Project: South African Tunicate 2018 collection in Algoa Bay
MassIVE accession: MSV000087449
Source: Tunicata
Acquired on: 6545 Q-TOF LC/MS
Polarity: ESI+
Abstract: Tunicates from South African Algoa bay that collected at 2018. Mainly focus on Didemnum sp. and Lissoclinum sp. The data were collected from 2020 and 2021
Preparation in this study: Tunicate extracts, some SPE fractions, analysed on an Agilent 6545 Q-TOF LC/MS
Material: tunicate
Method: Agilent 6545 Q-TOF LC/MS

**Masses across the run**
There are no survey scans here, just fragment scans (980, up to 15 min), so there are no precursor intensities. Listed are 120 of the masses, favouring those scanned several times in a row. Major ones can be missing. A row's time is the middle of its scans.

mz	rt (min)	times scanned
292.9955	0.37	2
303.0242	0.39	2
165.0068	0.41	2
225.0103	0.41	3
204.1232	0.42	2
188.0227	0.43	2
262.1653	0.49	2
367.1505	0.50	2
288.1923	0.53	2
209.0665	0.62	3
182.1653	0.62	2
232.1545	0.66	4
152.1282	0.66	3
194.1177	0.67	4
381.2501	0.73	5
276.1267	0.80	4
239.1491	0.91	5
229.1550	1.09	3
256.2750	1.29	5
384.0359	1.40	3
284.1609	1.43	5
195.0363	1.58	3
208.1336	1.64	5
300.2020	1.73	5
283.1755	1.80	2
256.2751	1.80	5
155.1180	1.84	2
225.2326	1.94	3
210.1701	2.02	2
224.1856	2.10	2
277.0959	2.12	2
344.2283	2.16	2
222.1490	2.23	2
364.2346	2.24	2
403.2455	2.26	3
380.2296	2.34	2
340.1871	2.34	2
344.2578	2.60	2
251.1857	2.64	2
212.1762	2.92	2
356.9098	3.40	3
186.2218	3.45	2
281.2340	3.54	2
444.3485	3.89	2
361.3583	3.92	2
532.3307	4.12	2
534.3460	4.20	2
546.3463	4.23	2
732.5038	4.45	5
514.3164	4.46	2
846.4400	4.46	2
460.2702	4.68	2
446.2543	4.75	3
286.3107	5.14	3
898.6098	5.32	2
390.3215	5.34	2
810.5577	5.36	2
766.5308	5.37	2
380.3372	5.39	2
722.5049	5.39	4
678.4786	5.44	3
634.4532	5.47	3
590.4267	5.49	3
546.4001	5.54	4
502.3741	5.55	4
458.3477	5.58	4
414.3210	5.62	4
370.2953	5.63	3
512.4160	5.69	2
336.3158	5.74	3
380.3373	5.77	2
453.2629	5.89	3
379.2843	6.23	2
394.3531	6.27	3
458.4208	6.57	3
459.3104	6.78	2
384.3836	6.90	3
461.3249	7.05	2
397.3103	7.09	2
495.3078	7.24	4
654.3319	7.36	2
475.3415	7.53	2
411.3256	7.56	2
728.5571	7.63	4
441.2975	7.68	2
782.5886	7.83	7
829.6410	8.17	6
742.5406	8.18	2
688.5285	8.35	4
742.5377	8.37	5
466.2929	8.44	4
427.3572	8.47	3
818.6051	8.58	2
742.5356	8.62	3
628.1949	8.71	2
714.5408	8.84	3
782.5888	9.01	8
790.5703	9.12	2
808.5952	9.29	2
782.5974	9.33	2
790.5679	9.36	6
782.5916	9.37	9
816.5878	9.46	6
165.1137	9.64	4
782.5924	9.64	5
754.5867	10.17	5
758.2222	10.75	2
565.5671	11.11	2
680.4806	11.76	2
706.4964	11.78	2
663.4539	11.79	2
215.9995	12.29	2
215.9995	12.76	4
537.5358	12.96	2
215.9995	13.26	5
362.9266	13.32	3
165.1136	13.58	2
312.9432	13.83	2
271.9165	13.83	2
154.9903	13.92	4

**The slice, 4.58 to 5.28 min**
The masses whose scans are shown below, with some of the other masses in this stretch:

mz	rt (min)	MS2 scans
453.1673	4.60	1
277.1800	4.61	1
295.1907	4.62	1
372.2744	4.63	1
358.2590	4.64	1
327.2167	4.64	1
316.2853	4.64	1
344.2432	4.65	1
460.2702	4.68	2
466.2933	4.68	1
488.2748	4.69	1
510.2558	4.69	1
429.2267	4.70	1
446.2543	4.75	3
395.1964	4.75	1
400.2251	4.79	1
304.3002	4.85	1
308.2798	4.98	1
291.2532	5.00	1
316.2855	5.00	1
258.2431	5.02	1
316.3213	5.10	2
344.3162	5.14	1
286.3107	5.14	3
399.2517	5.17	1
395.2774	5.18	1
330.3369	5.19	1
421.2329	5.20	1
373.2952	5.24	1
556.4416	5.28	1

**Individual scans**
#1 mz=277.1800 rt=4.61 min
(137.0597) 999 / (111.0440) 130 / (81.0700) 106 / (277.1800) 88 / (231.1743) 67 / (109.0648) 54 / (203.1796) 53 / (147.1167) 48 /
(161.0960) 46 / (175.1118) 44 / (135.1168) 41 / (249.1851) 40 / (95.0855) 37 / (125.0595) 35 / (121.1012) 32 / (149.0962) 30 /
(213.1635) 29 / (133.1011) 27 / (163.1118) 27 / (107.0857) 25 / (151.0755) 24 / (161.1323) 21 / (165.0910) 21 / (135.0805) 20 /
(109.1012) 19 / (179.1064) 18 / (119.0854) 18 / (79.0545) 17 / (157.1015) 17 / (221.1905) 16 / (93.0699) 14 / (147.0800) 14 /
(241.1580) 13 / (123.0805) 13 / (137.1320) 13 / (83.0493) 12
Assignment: Composition C17H25O3+; not identified further.
Peaks: 81.0700 C6H9+; 109.0648 C7H9O+; 111.0440 C6H7O2+; 135.1168 C10H15+; 137.0597 C8H9O2+; 147.1167 C11H15+; 161.0960 C11H13O+; 175.1118 C12H15O+; 203.1796 C15H23+; 231.1743 C16H23O+; 249.1851 C16H25O2+; 277.1800 C17H25O3+ precursor

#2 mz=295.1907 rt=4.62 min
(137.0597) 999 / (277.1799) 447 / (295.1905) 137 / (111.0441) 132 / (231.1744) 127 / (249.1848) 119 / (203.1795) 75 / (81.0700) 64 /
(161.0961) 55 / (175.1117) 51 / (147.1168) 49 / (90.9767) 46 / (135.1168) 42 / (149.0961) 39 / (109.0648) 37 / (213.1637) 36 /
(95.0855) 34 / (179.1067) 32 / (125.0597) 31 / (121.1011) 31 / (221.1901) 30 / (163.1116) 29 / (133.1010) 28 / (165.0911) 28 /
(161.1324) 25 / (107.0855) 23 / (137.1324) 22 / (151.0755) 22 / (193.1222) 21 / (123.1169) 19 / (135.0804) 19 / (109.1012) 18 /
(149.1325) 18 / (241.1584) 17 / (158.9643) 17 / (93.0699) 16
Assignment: Composition C17H27O4+; not identified further.
Peaks: 81.0700 C6H9+; 111.0441 C6H7O2+; 135.1168 C10H15+; 137.0597 C8H9O2+; 147.1168 C11H15+; 161.0961 C11H13O+; 175.1117 C12H15O+; 203.1795 C15H23+; 231.1744 C16H23O+; 249.1848 C16H25O2+; 277.1799 C17H25O3+; 295.1905 C17H27O4+ precursor

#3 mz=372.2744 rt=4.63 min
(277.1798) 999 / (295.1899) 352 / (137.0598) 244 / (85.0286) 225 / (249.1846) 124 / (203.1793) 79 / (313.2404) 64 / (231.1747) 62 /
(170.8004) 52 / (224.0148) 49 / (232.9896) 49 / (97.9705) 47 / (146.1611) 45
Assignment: Ion formula probably C20H38NO5+.
Peaks: 85.0286 C4H5O2+; 137.0598 C8H9O2+; 203.1793 C15H23+; 277.1798 C17H25O3+; 295.1899 C17H27O4+

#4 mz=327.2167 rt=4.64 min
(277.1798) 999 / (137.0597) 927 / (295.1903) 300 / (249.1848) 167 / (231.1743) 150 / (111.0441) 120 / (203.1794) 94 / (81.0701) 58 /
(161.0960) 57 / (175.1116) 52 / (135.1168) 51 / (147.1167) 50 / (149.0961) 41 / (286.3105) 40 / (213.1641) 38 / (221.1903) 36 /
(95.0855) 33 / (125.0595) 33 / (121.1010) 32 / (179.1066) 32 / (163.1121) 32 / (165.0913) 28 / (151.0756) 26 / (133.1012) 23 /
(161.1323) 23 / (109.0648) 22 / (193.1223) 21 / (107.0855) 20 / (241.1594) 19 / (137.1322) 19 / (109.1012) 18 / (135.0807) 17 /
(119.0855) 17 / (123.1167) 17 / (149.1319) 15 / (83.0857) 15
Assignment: C18H31O5+; most likely C18H30O5 as [M+H]+. No structure assigned.
Peaks: 81.0701 C6H9+; 111.0441 C6H7O2+; 135.1168 C10H15+; 137.0597 C8H9O2+; 147.1167 C11H15+; 149.0961 C10H13O+; 161.0960 C11H13O+; 175.1116 C12H15O+; 203.1794 C15H23+; 231.1743 C16H23O+; 249.1848 C16H25O2+; 277.1798 C17H25O3+; 295.1903 C17H27O4+
Candidates for C18H30O5 [M+H]+, with the chance of each: 41% 11-(2-methoxy-3,4-dimethyl-5-oxofuran-2-yl)undecanoic acid, COC1(CCCCCCCCCCC(=O)O)OC(=O)C(C)=C1C; 11% COC(=O)CCCCCCCCCCC1(O)OC(=O)C(C)=C1C; 48% something else

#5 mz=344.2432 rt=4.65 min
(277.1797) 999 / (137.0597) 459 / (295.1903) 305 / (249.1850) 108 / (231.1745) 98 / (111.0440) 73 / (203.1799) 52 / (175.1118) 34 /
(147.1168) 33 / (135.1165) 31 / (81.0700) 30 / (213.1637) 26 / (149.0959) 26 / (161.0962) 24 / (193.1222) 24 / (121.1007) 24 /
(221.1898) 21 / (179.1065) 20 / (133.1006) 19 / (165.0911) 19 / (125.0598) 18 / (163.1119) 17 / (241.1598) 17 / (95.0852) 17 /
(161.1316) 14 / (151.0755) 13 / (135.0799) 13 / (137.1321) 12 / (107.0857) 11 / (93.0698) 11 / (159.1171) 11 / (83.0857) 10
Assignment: Comes out with scan 4, and together they fit one molecule, C18H30O5, as [M+H]+ there and [M+NH4]+ here. So this ion is probably C18H34NO5+.
Peaks: 111.0440 C6H7O2+; 137.0597 C8H9O2+; 203.1799 C15H23+; 231.1745 C16H23O+; 249.1850 C16H25O2+; 277.1797 C17H25O3+; 295.1903 C17H27O4+
Candidates for C18H30O5 [M+NH4]+, with the chance of each: 21% 11-(2-methoxy-3,4-dimethyl-5-oxofuran-2-yl)undecanoic acid, COC1(CCCCCCCCCCC(=O)O)OC(=O)C(C)=C1C; 5% COC(=O)CCCCCCCCCCC1(O)OC(=O)C(C)=C1C; 4% methyl 13-oxo-13-(2-oxooxolan-3-yl)tridecanoate, COC(=O)CCCCCCCCCCCC(=O)C1CCOC1=O; 70% something else

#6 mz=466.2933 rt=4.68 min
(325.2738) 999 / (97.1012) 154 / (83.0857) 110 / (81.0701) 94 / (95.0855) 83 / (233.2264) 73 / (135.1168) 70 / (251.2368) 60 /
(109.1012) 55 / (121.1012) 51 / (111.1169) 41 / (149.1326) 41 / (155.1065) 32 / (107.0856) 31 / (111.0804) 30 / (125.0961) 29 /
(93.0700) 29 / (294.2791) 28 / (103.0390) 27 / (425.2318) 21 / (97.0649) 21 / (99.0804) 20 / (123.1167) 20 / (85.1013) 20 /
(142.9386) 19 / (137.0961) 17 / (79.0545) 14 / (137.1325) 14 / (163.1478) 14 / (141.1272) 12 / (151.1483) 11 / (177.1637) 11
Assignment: Fragments are those of a lysophosphatidylethanolamine. Mass fits LPE 17:1, C22H44NO7P, as [M+H]+.
Peaks: 81.0701 C6H9+; 83.0857 C6H11+; 95.0855 C7H11+; 97.1012 C7H13+; 109.1012 C8H13+; 111.1169 C8H15+; 121.1012 C9H13+; 135.1168 C10H15+; 149.1326 C11H17+; 233.2264 C17H29+; 251.2368 C17H31O+; 325.2738 C20H37O3+

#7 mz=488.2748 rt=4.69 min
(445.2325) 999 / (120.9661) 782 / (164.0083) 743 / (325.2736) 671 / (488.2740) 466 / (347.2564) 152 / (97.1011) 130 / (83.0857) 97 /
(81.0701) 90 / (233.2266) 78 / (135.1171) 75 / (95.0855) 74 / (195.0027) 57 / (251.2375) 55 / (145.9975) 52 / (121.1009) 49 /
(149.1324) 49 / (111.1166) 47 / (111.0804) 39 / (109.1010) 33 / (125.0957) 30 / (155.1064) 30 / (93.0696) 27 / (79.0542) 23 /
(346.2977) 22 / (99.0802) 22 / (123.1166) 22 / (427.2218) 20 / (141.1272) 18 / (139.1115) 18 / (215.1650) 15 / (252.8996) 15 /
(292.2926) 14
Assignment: Appears at about the same time as scan 6, and the two masses fit one molecule, C22H44NO7P, as [M+H]+ there and [M+Na]+ here. So this ion is probably C22H44NNaO7P+.
Peaks: 81.0701 C6H9+; 83.0857 C6H11+; 95.0855 C7H11+; 97.1011 C7H13+; 111.1166 C8H15+; 121.1009 C9H13+; 135.1171 C10H15+; 145.9975 C2H6NNaO3P+; 149.1324 C11H17+; 164.0083 C2H8NNaO4P+; 195.0027 C3H9NaO6P+; 233.2266 C17H29+; 251.2375 C17H31O+; 325.2736 C20H37O3+; 347.2564 C20H36NaO3+; 445.2325 C20H39NaO7P+; 488.2740 C22H44NNaO7P+ precursor

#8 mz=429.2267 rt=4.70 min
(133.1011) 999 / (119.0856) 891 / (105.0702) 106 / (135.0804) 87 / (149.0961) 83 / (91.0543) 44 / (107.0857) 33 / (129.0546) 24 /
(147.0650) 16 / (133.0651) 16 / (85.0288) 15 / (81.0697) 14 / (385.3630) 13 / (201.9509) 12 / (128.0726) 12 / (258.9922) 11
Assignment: Composition C25H33O6+; not identified further. This ion alone may not settle the call.
Peaks: 91.0543 C7H7+; 105.0702 C8H9+; 119.0856 C9H11+; 133.1011 C10H13+; 135.0804 C9H11O+; 149.0961 C10H13O+

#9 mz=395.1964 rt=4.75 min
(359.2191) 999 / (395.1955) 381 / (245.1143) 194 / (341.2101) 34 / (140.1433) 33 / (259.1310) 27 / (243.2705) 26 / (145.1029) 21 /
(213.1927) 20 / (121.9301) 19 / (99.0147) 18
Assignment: C20H33ClNaO4+; most likely C20H33ClO4 as [M+Na]+. No structure assigned.
Peaks: 245.1143 C13H18NaO3+; 359.2191 C20H32NaO4+; 395.1955 C20H33ClNaO4+ precursor

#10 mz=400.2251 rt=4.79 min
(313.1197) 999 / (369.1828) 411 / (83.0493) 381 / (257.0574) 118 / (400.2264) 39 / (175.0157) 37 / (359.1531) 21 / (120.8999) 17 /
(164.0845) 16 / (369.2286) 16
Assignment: Mass differences fit CH5N to 369.1828. Tentative formulas, best first: C20H35NO5P+ 0.21.

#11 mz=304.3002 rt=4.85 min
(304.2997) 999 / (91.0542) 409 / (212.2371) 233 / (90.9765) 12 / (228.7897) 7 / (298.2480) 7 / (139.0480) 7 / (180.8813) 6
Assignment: [M]+ of C21H38N: Benzododecinium, CCCCCCCCCCCC[N+](C)(C)Cc1ccccc1, or an isomer much like it. Likely class: Benzene and substituted derivatives.
Peaks: 91.0542 C7H7+; 212.2371 C14H30N+; 304.2997 C21H38N+ precursor

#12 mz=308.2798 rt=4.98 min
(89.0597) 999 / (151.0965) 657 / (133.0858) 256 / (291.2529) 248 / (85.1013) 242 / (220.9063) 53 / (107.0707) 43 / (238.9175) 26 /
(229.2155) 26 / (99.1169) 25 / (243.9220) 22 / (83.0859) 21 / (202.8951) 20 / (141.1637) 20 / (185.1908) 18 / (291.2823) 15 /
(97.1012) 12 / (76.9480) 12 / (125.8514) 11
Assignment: [M+NH4]+ of C16H34O4; a weak lead is 2-[2-(2-decoxyethoxy)ethoxy]ethanol, CCCCCCCCCCOCCOCCOCCO or something close to it. Likely class: Organooxygen compounds.
Peaks: 85.1013 C6H13+; 107.0707 C4H11O3+; 151.0965 C6H15O4+; 291.2529 C16H35O4+

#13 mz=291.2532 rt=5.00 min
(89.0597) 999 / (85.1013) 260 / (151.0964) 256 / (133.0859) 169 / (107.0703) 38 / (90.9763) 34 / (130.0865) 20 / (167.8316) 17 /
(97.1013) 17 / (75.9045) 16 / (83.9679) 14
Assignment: Elutes with scan 12, and the two masses fit one molecule, C16H34O4, as [M+NH4]+ there and [M+H]+ here. That would make the ion C16H35O4+.
Peaks: 85.1013 C6H13+; 151.0964 C6H15O4+

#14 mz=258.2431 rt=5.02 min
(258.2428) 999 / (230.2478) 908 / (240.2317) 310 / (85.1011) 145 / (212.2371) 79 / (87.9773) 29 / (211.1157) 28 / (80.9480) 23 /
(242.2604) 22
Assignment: C15H32NO2+; most likely C15H31NO2 as [M+H]+. No structure assigned.
Peaks: 85.1011 C6H13+; 212.2371 C14H30N+; 230.2478 C14H32NO+; 240.2317 C15H30NO+; 258.2428 C15H32NO2+ precursor

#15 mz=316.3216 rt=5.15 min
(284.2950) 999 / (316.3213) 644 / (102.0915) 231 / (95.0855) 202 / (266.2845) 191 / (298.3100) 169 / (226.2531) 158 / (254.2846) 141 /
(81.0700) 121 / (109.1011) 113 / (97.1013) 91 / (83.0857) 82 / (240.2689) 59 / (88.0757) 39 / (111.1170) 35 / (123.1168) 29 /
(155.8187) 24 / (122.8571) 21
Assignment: C19H42NO2+; most likely C19H41NO2 as [M+H]+. No structure assigned. Likely class: Organooxygen compounds.
Peaks: 81.0700 C6H9+; 83.0857 C6H11+; 95.0855 C7H11+; 97.1013 C7H13+; 102.0915 C5H12NO+; 109.1011 C8H13+; 226.2531 C15H32N+; 240.2689 C16H34N+; 254.2846 C17H36N+; 266.2845 C18H36N+; 284.2950 C18H38NO+; 298.3100 C19H40NO+; 316.3213 C19H42NO2+ precursor

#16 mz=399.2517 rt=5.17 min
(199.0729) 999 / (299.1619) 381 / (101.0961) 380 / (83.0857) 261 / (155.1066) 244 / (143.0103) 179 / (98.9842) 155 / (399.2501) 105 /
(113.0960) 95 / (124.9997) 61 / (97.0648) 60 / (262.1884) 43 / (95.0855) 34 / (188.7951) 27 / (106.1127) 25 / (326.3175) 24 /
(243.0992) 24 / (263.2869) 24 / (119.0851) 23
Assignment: Formula C18H39O7P, ion [M+H]+. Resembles Tri(butoxyethyl)phosphate (CCCCOCCOP(=O)(OCCOCCCC)OCCOCCCC) but not peak for peak; possibly an isomer.
Peaks: 83.0857 C6H11+; 98.9842 H4O4P+; 101.0961 C6H13O+; 124.9997 C2H6O4P+; 143.0103 C2H8O5P+; 199.0729 C6H16O5P+; 243.0992 C8H20O6P+; 299.1619 C12H28O6P+; 399.2501 C18H40O7P+ precursor

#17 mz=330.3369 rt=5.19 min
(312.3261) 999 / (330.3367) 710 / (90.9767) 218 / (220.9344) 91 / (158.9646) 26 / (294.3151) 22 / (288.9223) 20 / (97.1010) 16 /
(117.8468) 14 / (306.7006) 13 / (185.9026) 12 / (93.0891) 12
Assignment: Composition C20H44NO2+; not identified further.
Peaks: 312.3261 C20H42NO+; 330.3367 C20H44NO2+ precursor

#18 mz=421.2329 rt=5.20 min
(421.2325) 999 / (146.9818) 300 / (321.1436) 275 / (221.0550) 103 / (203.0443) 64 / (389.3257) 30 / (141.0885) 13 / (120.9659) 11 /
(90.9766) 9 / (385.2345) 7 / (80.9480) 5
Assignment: Appears at about the same time as scan 16, and together they fit one molecule, C18H39O7P, as [M+H]+ there and [M+Na]+ here. That would make the ion C18H39NaO7P+.
Peaks: 141.0885 C6H14NaO2+; 146.9818 C2H5NaO4P+; 203.0443 C6H13NaO4P+; 221.0550 C6H15NaO5P+; 321.1436 C12H27NaO6P+; 421.2325 C18H39NaO7P+ precursor
Candidates for C18H39O7P [M+Na]+, with the chance of each: 17% Tri(butoxyethyl)phosphate, CCCCOCCOP(=O)(OCCOCCCC)OCCOCCCC; 83% something else

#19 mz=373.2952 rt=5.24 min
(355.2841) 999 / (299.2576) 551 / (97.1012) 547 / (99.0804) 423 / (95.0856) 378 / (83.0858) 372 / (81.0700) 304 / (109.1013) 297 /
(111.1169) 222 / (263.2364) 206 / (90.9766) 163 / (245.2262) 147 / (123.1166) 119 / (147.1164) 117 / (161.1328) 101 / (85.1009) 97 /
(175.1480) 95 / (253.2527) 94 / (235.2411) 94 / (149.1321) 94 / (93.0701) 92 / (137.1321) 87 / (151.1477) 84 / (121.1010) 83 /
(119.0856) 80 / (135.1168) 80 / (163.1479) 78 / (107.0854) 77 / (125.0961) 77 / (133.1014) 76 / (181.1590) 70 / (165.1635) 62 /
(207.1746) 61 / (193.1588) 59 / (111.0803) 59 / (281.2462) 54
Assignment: C21H41O5+; most likely C21H40O5 as [M+H]+. No structure assigned.
Peaks: 81.0700 C6H9+; 83.0858 C6H11+; 85.1009 C6H13+; 93.0701 C7H9+; 95.0856 C7H11+; 97.1012 C7H13+; 99.0804 C6H11O+; 107.0854 C8H11+; 109.1013 C8H13+; 111.0803 C7H11O+; 111.1169 C8H15+; 119.0856 C9H11+; 121.1010 C9H13+; 123.1166 C9H15+; 125.0961 C8H13O+; 133.1014 C10H13+; 135.1168 C10H15+; 137.1321 C10H17+; 147.1164 C11H15+; 149.1321 C11H17+; 151.1477 C11H19+; 161.1328 C12H17+; 163.1479 C12H19+; 165.1635 C12H21+; 175.1480 C13H19+; 181.1590 C12H21O+; 193.1588 C13H21O+; 235.2411 C17H31+; 245.2262 C18H29+; 253.2527 C17H33O+; 263.2364 C18H31O+; 281.2462 C18H33O2+; 299.2576 C18H35O3+; 355.2841 C21H39O4+

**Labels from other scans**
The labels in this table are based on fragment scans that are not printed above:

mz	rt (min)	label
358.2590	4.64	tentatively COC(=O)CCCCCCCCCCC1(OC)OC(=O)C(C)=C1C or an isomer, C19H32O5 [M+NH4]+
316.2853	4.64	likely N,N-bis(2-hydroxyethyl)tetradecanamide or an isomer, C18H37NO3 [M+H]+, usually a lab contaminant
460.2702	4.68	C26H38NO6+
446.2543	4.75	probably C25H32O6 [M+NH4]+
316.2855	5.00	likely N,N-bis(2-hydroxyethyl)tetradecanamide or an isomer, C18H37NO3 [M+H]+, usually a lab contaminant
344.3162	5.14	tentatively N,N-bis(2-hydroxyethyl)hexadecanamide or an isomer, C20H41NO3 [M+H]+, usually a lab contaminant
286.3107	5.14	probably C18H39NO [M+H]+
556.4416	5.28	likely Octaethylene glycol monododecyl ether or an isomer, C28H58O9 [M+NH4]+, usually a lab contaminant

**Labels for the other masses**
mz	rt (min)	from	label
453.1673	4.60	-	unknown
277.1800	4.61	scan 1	C17H25O3+
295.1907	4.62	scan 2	C17H27O4+
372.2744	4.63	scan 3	tentatively C20H38NO5+
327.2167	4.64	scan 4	probably C18H30O5 [M+H]+
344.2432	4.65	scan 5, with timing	probably [M+NH4]+ of the molecule that gives 327.2167 (C18H30O5)
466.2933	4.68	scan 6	LPE 17:1, C22H44NO7P [M+H]+
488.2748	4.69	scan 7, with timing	probably [M+Na]+ of the molecule that gives 466.2933 (LPE 17:1)
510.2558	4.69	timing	probably [M+2Na-H]+ of the molecule that gives 466.2933 (LPE 17:1)
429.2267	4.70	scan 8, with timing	probably [M+H]+ of the molecule that gives 446.2543 (C25H32O6)
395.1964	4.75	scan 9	probably C20H33ClO4 [M+Na]+
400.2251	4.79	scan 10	unknown
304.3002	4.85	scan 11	Benzododecinium or an isomer, C21H38N [M]+, usually a lab contaminant
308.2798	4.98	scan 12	tentatively 2-[2-(2-decoxyethoxy)ethoxy]ethanol or an isomer, C16H34O4 [M+NH4]+, usually a lab contaminant
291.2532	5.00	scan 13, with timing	probably [M+H]+ of the molecule that gives 308.2798 (tentatively 2-[2-(2-decoxyethoxy)ethoxy]ethanol or an isomer), usually a lab contaminant
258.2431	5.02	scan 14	probably C15H31NO2 [M+H]+
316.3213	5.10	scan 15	probably C19H41NO2 [M+H]+
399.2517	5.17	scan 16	tentatively Tri(butoxyethyl)phosphate or an isomer, C18H39O7P [M+H]+, usually a lab contaminant
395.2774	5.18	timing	probably [M+Na]+ of the molecule that gives 373.2952 (C21H40O5)
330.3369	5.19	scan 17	C20H44NO2+
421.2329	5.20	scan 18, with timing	probably [M+Na]+ of the molecule that gives 399.2517 (tentatively Tri(butoxyethyl)phosphate or an isomer), usually a lab contaminant
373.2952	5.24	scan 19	probably C21H40O5 [M+H]+

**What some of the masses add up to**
- At 4.64 min, 2 masses probably come from one molecule, C18H30O5: 327.2167 [M+H]+ and 344.2432 [M+NH4]+.
- At 4.68 min, 3 masses probably come from one molecule, LPE 17:1 (C22H44NO7P): 466.2933 [M+H]+, 488.2748 [M+Na]+ and 510.2558 [M+2Na-H]+.
- At 4.75 min, 2 masses probably come from one molecule, C25H32O6: 446.2543 [M+NH4]+ and 429.2267 [M+H]+.
- At 4.98 min, 2 masses probably come from one molecule, tentatively 2-[2-(2-decoxyethoxy)ethoxy]ethanol or an isomer (C16H34O4), usually a lab contaminant: 308.2798 [M+NH4]+ and 291.2532 [M+H]+.
- At 5.17 min, 2 masses probably come from one molecule, tentatively Tri(butoxyethyl)phosphate or an isomer (C18H39O7P), usually a lab contaminant: 399.2517 [M+H]+ and 421.2329 [M+Na]+.
- At 5.24 min, 2 masses probably come from one molecule, C21H40O5: 373.2952 [M+H]+ and 395.2774 [M+Na]+.